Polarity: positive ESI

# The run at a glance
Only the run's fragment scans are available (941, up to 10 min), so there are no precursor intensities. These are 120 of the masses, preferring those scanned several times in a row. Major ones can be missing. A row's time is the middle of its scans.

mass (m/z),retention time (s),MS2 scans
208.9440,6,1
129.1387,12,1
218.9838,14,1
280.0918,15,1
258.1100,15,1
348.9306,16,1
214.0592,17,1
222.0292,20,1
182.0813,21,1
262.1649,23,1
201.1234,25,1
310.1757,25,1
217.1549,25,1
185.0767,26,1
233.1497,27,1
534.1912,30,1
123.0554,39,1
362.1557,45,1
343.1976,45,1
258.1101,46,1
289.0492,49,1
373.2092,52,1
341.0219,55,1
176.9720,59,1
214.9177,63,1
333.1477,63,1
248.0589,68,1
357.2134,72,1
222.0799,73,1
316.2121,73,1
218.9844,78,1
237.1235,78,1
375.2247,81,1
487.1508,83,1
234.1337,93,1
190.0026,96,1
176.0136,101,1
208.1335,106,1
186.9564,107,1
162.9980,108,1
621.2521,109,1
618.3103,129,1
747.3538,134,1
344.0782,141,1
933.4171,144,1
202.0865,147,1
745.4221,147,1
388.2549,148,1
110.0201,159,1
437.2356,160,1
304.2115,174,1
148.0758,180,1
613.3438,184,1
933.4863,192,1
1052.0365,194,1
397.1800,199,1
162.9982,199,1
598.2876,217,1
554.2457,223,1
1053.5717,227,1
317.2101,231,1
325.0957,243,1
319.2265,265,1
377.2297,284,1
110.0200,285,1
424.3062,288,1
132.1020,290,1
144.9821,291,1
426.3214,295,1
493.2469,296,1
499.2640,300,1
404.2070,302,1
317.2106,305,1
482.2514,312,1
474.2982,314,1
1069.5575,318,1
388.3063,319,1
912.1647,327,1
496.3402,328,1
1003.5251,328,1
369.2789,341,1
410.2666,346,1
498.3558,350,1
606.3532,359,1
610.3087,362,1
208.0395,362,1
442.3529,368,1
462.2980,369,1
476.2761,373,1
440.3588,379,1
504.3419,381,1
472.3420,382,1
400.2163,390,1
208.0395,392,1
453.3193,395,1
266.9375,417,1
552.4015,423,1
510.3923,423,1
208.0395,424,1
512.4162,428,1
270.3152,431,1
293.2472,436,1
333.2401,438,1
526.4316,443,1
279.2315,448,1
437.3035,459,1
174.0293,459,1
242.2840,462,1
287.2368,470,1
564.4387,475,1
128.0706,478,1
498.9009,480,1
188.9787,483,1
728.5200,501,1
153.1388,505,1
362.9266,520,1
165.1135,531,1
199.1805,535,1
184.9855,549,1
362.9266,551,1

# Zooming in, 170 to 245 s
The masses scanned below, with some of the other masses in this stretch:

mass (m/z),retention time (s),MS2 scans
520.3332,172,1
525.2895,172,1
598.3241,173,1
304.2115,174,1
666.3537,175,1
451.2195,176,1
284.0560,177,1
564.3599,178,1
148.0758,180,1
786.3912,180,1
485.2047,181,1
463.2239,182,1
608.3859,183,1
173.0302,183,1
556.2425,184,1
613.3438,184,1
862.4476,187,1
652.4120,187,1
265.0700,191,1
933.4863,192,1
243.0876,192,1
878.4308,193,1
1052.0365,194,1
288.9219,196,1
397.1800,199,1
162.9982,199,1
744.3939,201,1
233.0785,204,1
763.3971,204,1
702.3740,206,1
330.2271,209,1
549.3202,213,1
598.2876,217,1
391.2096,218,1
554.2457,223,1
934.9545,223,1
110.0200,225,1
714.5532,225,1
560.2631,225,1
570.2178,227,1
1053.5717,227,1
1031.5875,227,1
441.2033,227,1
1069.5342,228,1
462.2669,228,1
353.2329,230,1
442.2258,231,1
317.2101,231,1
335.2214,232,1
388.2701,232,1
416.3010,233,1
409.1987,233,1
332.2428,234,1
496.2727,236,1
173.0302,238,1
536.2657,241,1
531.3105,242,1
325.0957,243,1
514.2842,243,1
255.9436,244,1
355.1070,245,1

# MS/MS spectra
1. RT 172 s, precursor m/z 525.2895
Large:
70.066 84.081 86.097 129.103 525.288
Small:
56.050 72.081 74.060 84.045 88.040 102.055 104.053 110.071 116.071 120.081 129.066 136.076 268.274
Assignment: Small ions: 136.076 C8H10NO+, 129.103 C6H13N2O+, 120.081 C8H10N+, 110.071 C5H8N3+, 88.040 C3H6NO2+, 86.097 C5H12N+, 84.081 C5H10N+, 84.045 C4H6NO+, 74.060 C3H8NO+, 72.081 C4H10N+, 70.066 C4H8N+. Tentative formulas, best first: C23H42N4NaO8+ 0.10.

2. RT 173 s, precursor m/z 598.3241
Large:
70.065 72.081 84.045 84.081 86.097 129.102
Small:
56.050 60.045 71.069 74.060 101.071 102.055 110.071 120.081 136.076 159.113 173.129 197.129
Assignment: Small ions: 136.076 C8H10NO+, 129.102 C6H13N2O+, 110.071 C5H8N3+, 102.055 C4H8NO2+, 86.097 C5H12N+, 84.081 C5H10N+, 84.045 C4H6NO+, 72.081 C4H10N+, 70.065 C4H8N+. Tentative formulas, best first: C31H44N5O7+ 0.15.

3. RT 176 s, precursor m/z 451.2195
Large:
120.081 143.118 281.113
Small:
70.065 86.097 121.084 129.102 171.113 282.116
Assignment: Likely formula C21H30N4O7 ([M+H]+, ion C21H31N4O7+). Likely class: Polypeptides.
Fragment ions: 281.113 C13H17N2O5+ | 171.113 C8H15N2O2+ | 143.118 C7H15N2O+ | 120.081 C8H10N+ | 86.097 C5H12N+ | 70.065 C4H8N+

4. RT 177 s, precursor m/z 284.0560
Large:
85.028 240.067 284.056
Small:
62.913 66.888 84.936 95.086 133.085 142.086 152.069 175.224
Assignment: Likely formula C10H15NO5S ([M+Na]+, ion C10H15NNaO5S+). This scan alone may not settle the call.
Fragment ions: 284.056 C10H15NNaO5S+ precursor | 240.067 C9H15NNaO3S+ (CO2 lost) | 152.069 C6H11NNaO2+ | 142.086 C7H12NO2+ | 133.085 C6H13O3+ | 95.086 C7H11+ | 85.028 C4H5O2+

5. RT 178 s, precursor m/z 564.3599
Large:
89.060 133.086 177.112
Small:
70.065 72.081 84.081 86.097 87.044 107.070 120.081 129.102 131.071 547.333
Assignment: Composition C24H54NO13+; not identified further. Likely class: Organooxygen compounds.
Fragment ions: 547.333 C24H51O13+ (NH3 lost) | 177.112 C8H17O4+ | 133.086 C6H13O3+ | 89.060 C4H9O2+ | 87.044 C4H7O2+

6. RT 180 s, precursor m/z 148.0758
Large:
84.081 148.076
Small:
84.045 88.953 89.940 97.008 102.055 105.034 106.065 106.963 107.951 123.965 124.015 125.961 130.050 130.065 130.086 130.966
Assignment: Likely formula C9H9NO ([M+H]+, ion C9H10NO+).

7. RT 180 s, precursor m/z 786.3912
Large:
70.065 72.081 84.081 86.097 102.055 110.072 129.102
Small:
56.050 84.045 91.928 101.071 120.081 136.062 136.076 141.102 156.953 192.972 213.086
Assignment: Small ions: 129.102 C6H13N2O+, 110.072 C5H8N3+, 102.055 C4H8NO2+, 86.097 C5H12N+, 84.081 C5H10N+, 84.045 C4H6NO+, 72.081 C4H10N+, 70.065 C4H8N+.

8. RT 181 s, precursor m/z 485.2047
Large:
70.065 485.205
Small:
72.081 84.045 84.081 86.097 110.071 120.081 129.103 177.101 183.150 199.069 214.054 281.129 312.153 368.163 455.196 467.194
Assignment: Best formula C22H25FN8O4 as [M+H]+; not identified further.
Fragment ions: 485.205 C22H26FN8O4+ precursor | 467.194 C22H24FN8O3+ (H2O lost) | 455.196 C21H24FN8O3+ (CH2O lost) | 183.150 C10H19N2O+ | 129.103 C6H13N2O+ | 110.071 C5H8N3+ | 86.097 C5H12N+ | 84.081 C5H10N+ | 84.045 C4H6NO+ | 72.081 C4H10N+ | 70.065 C4H8N+

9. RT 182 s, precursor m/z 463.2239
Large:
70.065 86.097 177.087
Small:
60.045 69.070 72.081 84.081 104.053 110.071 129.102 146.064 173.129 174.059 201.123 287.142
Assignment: Small ions: 129.102 C6H13N2O+, 86.097 C5H12N+, 84.081 C5H10N+, 72.081 C4H10N+, 70.065 C4H8N+, 60.045 C2H6NO+.

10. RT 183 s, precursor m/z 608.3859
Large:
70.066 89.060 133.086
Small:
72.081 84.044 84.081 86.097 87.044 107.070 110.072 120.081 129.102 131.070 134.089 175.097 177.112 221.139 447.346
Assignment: Composition C26H58NO14+; not identified further. Likely class: Organooxygen compounds.
Fragment ions: 177.112 C8H17O4+ | 133.086 C6H13O3+ | 131.070 C6H11O3+ | 89.060 C4H9O2+ | 87.044 C4H7O2+

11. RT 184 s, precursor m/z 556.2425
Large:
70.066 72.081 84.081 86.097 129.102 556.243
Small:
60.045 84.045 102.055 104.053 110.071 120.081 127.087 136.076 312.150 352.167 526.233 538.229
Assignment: Small ions: 136.076 C8H10NO+, 129.102 C6H13N2O+, 127.087 C6H11N2O+, 120.081 C8H10N+, 110.071 C5H8N3+, 102.055 C4H8NO2+, 86.097 C5H12N+, 84.081 C5H10N+, 84.045 C4H6NO+, 72.081 C4H10N+, 70.066 C4H8N+, 60.045 C2H6NO+. Tentative formulas, best first: C30H35N3NaO6+ 0.08.

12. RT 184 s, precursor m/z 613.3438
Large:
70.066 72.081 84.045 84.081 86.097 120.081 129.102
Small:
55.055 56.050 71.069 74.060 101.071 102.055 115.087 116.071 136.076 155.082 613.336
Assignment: Small ions: 155.082 C7H11N2O2+, 129.102 C6H13N2O+, 120.081 C8H10N+, 116.071 C5H10NO2+, 102.055 C4H8NO2+, 86.097 C5H12N+, 84.081 C5H10N+, 84.045 C4H6NO+, 72.081 C4H10N+, 70.066 C4H8N+, 56.050 C3H6N+.

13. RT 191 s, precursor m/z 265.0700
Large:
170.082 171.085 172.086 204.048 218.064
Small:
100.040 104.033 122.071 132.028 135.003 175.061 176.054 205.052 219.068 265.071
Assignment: Composition C12H10N4NaO2+; not identified further. This ion alone may not settle the call.

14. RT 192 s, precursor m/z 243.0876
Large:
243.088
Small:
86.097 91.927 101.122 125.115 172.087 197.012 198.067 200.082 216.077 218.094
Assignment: Best structure, with high confidence: lumichrome, Cc1cc2nc3[nH]c(=O)[nH]c(=O)c3nc2cc1C (C12H10N4O2, [M+H]+). Likely class: Pteridines and derivatives.
Fragment ions: 243.088 C12H11N4O2+ precursor | 216.077 C11H10N3O2+ (HCN lost) | 200.082 C11H10N3O+ (HNCO lost) | 198.067 C11H8N3O+ (CH3NO lost) | 172.087 C10H10N3+ (C2HNO2 lost)
Structure candidates for C12H10N4O2 [M+H]+, most likely first: lumichrome, Cc1cc2nc3[nH]c(=O)[nH]c(=O)c3nc2cc1C: 0.93 | not listed: 0.07

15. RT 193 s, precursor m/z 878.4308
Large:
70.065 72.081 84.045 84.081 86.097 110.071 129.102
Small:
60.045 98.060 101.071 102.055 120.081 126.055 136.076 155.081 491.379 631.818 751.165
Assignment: Small ions: 136.076 C8H10NO+, 129.102 C6H13N2O+, 120.081 C8H10N+, 110.071 C5H8N3+, 102.055 C4H8NO2+, 86.097 C5H12N+, 84.081 C5H10N+, 84.045 C4H6NO+, 72.081 C4H10N+, 70.065 C4H8N+, 60.045 C2H6NO+.

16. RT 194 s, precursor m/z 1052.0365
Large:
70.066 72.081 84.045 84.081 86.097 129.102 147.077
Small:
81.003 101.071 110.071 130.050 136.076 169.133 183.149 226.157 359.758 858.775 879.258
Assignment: Small ions: 147.077 C5H11N2O3+, 136.076 C8H10NO+, 130.050 C5H8NO3+, 129.102 C6H13N2O+, 110.071 C5H8N3+, 101.071 C4H9N2O+, 86.097 C5H12N+, 84.081 C5H10N+, 84.045 C4H6NO+, 72.081 C4H10N+, 70.066 C4H8N+.

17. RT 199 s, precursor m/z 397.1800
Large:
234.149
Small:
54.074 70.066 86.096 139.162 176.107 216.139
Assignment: Tentative composition C19H29N2O5S+. Likely class: Carboxylic acids and derivatives.
Fragment ions: 234.149 C14H20NO2+ | 216.139 C14H18NO+ | 176.107 C11H14NO+ | 86.096 C5H12N+ | 70.066 C4H8N+

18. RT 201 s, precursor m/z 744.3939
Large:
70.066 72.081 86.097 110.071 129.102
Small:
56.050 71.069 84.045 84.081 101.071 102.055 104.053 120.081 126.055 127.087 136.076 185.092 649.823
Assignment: Small ions: 129.102 C6H13N2O+, 120.081 C8H10N+, 110.071 C5H8N3+, 86.097 C5H12N+, 84.081 C5H10N+, 84.045 C4H6NO+, 72.081 C4H10N+, 70.066 C4H8N+.

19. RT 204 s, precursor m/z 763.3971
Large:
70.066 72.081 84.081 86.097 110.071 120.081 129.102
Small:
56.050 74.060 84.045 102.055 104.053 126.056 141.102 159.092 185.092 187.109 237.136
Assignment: Small ions: 159.092 C10H11N2+, 129.102 C6H13N2O+, 120.081 C8H10N+, 110.071 C5H8N3+, 86.097 C5H12N+, 84.081 C5H10N+, 84.045 C4H6NO+, 72.081 C4H10N+, 70.066 C4H8N+.

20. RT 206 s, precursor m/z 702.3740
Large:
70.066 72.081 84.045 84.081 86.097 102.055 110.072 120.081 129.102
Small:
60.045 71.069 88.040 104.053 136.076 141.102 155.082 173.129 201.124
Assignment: Small ions: 173.129 C8H17N2O2+, 155.082 C7H11N2O2+, 141.102 C7H13N2O+, 136.076 C8H10NO+, 129.102 C6H13N2O+, 120.081 C8H10N+, 110.072 C5H8N3+, 102.055 C4H8NO2+, 88.040 C3H6NO2+, 86.097 C5H12N+, 84.081 C5H10N+, 84.045 C4H6NO+, 72.081 C4H10N+, 70.066 C4H8N+, 60.045 C2H6NO+.

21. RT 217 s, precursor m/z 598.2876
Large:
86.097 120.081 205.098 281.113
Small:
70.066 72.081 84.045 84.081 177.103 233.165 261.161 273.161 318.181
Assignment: Composition C30H40N5O8+; not identified further. Likely class: Polypeptides.
Fragment ions: 318.181 C17H24N3O3+ | 281.113 C13H17N2O5+ | 205.098 C11H13N2O2+ | 120.081 C8H10N+ | 86.097 C5H12N+ | 72.081 C4H10N+ | 70.066 C4H8N+

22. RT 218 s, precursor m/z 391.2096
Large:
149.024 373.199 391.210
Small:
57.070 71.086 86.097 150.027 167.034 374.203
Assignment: Likely formula C20H32O6 ([M+Na]+, ion C20H32NaO6+).
Fragment ions: 391.210 C20H32NaO6+ precursor | 373.199 C20H30NaO5+ (H2O lost) | 167.034 C8H7O4+ | 149.024 C8H5O3+ | 71.086 C5H11+ | 57.070 C4H9+

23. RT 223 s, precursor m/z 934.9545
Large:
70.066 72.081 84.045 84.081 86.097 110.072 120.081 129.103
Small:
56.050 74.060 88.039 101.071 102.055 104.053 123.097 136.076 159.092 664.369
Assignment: Small ions: 136.076 C8H10NO+, 129.103 C6H13N2O+, 120.081 C8H10N+, 110.072 C5H8N3+, 102.055 C4H8NO2+, 101.071 C4H9N2O+, 86.097 C5H12N+, 84.081 C5H10N+, 84.045 C4H6NO+, 74.060 C3H8NO+, 72.081 C4H10N+, 70.066 C4H8N+, 56.050 C3H6N+.

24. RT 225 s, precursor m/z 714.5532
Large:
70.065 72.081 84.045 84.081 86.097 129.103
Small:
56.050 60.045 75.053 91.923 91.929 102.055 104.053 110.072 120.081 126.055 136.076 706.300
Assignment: Small ions: 136.076 C8H10NO+, 129.103 C6H13N2O+, 120.081 C8H10N+, 110.072 C5H8N3+, 102.055 C4H8NO2+, 86.097 C5H12N+, 84.081 C5H10N+, 84.045 C4H6NO+, 72.081 C4H10N+, 70.065 C4H8N+, 60.045 C2H6NO+, 56.050 C3H6N+.

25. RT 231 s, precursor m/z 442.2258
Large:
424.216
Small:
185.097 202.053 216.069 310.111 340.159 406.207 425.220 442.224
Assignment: Losses from the precursor: H2O to 424.216. Tentative formulas, best first: C22H36NO6S+ 0.69. The first would be C22H35NO6S as [M+H]+. Under C22H36NO6S+: assigned ions: 424.216 C22H34NO5S+, 340.159 C17H26NO4S+, 310.111 C15H20NO4S+, 216.069 C9H14NO3S+.

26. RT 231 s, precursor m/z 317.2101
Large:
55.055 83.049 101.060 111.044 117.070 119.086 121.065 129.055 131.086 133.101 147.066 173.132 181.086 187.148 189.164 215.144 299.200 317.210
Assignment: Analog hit: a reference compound | CCC=CCC(O)C=CC1C(O)CC2OC(=CCCCC(=O)O)CC21 | [M+H]+ | delta -34.0055 | -H2O2. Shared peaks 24, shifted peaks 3. Ion C20H29O3+, neutral C20H28O3. Treat the relationship as a lead only.
Fragment ions: 317.210 C20H29O3+ precursor | 299.200 C20H27O2+ (H2O lost) | 187.148 C14H19+ | 181.086 C10H13O3+ | 131.086 C10H11+ | 129.055 C6H9O3+ | 121.065 C8H9O+ | 119.086 C9H11+ | 117.070 C9H9+ | 111.044 C6H7O2+ | 101.060 C5H9O2+ | 83.049 C5H7O+ | 55.055 C4H7+

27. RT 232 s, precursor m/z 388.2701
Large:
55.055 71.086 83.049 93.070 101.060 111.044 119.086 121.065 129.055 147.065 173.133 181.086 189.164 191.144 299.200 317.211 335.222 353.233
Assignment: Tentatively 6-keto-PGF1a, CCCCCC(O)C=CC1C(O)CC(O)C1CC(=O)CCCCC(=O)O (C20H34O6, [M+NH4]+). Likely class: Fatty Acyls.
Fragment ions: 353.233 C20H33O5+ (H2O + NH3 lost) | 335.222 C20H31O4+ (2 H2O + NH3 lost) | 317.211 C20H29O3+ | 299.200 C20H27O2+ | 191.144 C13H19O+ | 189.164 C14H21+ | 181.086 C10H13O3+ | 173.133 C13H17+ | 147.065 C6H11O4+ | 129.055 C6H9O3+ | 121.065 C8H9O+ | 119.086 C9H11+ | 111.044 C6H7O2+ | 101.060 C5H9O2+ | 93.070 C7H9+ | 83.049 C5H7O+ | 71.086 C5H11+ | 55.055 C4H7+
Structure candidates for C20H34O6 [M+NH4]+, most likely first: 6-keto-PGF1a, CCCCCC(O)C=CC1C(O)CC(O)C1CC(=O)CCCCC(=O)O: 0.60 | CCCCCC(O)C=CC1C(O)CC2OC(C(O)CCCC(=O)O)CC21: 0.05 | CCCCCC=CCC(O)C=CC(O)C1CC(O)C(CCCC(=O)O)O1: 0.04 | not listed: 0.31

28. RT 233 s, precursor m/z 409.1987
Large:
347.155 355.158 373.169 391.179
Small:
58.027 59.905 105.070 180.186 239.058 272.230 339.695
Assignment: Elutes with scan 27, and the two masses fit one molecule, C20H34O6, as [M+NH4]+ there and [M+K]+ here. The ion is then C20H34KO6+.

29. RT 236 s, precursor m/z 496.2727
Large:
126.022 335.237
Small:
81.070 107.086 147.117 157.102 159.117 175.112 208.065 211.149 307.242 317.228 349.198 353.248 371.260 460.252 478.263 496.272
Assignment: Likely formula C26H41NO6S ([M+H]+, ion C26H42NO6S+). Likely class: Steroids and steroid derivatives.
Fragment ions: 496.272 C26H42NO6S+ precursor | 478.263 C26H40NO5S+ (H2O lost) | 460.252 C26H38NO4S+ (2 H2O lost) | 371.260 C24H35O3+ | 353.248 C24H33O2+ | 349.198 C24H29S+ | 335.237 C24H31O+ | 317.228 C24H29+ | 159.117 C12H15+ | 157.102 C12H13+ | 147.117 C11H15+ | 126.022 C2H8NO3S+

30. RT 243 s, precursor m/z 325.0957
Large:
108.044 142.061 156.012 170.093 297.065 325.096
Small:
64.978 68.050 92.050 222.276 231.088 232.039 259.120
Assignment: Likely formula C13H16N4O4S ([M+H]+, ion C13H17N4O4S+). Likely class: Benzene and substituted derivatives.
Fragment ions: 325.096 C13H17N4O4S+ precursor | 297.065 C11H13N4O4S+ (C2H4 lost) | 231.088 C11H11N4O2+ (C2H6O2S lost) | 170.093 C7H12N3O2+ | 156.012 C6H6NO2S+ | 142.061 C5H8N3O2+ | 108.044 C6H6NO+ | 92.050 C6H6N+
Structure candidates for C13H16N4O4S [M+H]+, most likely first: CCOc1nc(NS(=O)(=O)c2ccc(N)cc2)cc(OC)n1 (in silico): 0.09 | CCOc1cc(NS(=O)(=O)c2ccc(N)cc2)nc(OC)n1 (in silico): 0.05 | CCOc1cc(OC)nc(NS(=O)(=O)c2ccc(N)cc2)n1 (in silico): 0.03 | not listed: 0.83

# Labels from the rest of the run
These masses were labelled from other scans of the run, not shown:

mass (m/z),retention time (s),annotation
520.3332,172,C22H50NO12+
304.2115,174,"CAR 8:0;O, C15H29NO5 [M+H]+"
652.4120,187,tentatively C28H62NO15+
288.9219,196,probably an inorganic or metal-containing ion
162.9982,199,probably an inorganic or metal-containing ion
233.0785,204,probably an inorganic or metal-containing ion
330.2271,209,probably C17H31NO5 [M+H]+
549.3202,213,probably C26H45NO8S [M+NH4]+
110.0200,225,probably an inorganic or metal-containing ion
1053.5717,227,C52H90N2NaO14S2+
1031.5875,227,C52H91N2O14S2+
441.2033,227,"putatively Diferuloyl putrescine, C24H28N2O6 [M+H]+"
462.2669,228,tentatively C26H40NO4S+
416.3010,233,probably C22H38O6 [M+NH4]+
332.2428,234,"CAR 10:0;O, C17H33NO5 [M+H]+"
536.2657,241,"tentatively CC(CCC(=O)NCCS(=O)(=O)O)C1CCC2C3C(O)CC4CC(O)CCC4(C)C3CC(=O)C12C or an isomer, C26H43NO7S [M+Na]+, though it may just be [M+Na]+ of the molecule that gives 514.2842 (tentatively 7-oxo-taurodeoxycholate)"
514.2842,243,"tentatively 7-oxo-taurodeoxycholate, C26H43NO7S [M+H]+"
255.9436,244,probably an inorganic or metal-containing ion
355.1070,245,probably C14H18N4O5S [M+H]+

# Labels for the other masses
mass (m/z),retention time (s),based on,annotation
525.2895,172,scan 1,unknown
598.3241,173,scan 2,unknown
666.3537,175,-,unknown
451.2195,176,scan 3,probably C21H30N4O7 [M+H]+
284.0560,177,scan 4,probably C10H15NO5S [M+Na]+
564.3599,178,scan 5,C24H54NO13+
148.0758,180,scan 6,probably C9H9NO [M+H]+
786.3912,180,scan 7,unknown
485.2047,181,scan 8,probably C22H25FN8O4 [M+H]+
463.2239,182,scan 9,unknown
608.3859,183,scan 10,C26H58NO14+
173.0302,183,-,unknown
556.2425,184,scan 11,unknown
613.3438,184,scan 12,unknown
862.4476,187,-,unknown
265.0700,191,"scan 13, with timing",probably [M+Na]+ of the molecule that gives 243.0876 (lumichrome)
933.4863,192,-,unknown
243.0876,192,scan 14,"lumichrome, C12H10N4O2 [M+H]+"
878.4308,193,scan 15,unknown
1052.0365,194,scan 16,unknown
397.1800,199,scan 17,tentatively C19H29N2O5S+
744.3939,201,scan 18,unknown
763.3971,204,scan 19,unknown
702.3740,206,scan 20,unknown
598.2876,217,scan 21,C30H40N5O8+
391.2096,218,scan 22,probably C20H32O6 [M+Na]+
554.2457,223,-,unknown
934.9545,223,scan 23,unknown
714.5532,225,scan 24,unknown
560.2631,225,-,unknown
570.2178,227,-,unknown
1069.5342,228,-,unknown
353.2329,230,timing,probably [M+H-H2O]+ of the molecule that gives 388.2701 (tentatively 6-keto-PGF1a)
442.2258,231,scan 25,unknown
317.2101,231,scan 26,probably C20H28O3 [M+H]+
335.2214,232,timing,probably [M+H-2H2O]+ of the molecule that gives 388.2701 (tentatively 6-keto-PGF1a)
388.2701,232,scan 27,"tentatively 6-keto-PGF1a, C20H34O6 [M+NH4]+"
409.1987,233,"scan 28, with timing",probably [M+K]+ of the molecule that gives 388.2701 (tentatively 6-keto-PGF1a)
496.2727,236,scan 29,probably C26H41NO6S [M+H]+
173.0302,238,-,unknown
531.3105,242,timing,probably [M+NH4]+ of the molecule that gives 514.2842 (tentatively 7-oxo-taurodeoxycholate)
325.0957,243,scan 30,probably C13H16N4O4S [M+H]+

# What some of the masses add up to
- At 192 s, 2 masses probably come from one molecule, lumichrome (C12H10N4O2): 243.0876 [M+H]+ and 265.0700 [M+Na]+.
- At 232 s, 4 masses probably come from one molecule, tentatively 6-keto-PGF1a (C20H34O6): 388.2701 [M+NH4]+, 409.1987 [M+K]+, 353.2329 [M+H-H2O]+ and 335.2214 [M+H-2H2O]+.
- At 243 s, 2 masses probably come from one molecule, tentatively 7-oxo-taurodeoxycholate (C26H43NO7S): 514.2842 [M+H]+ and 531.3105 [M+NH4]+.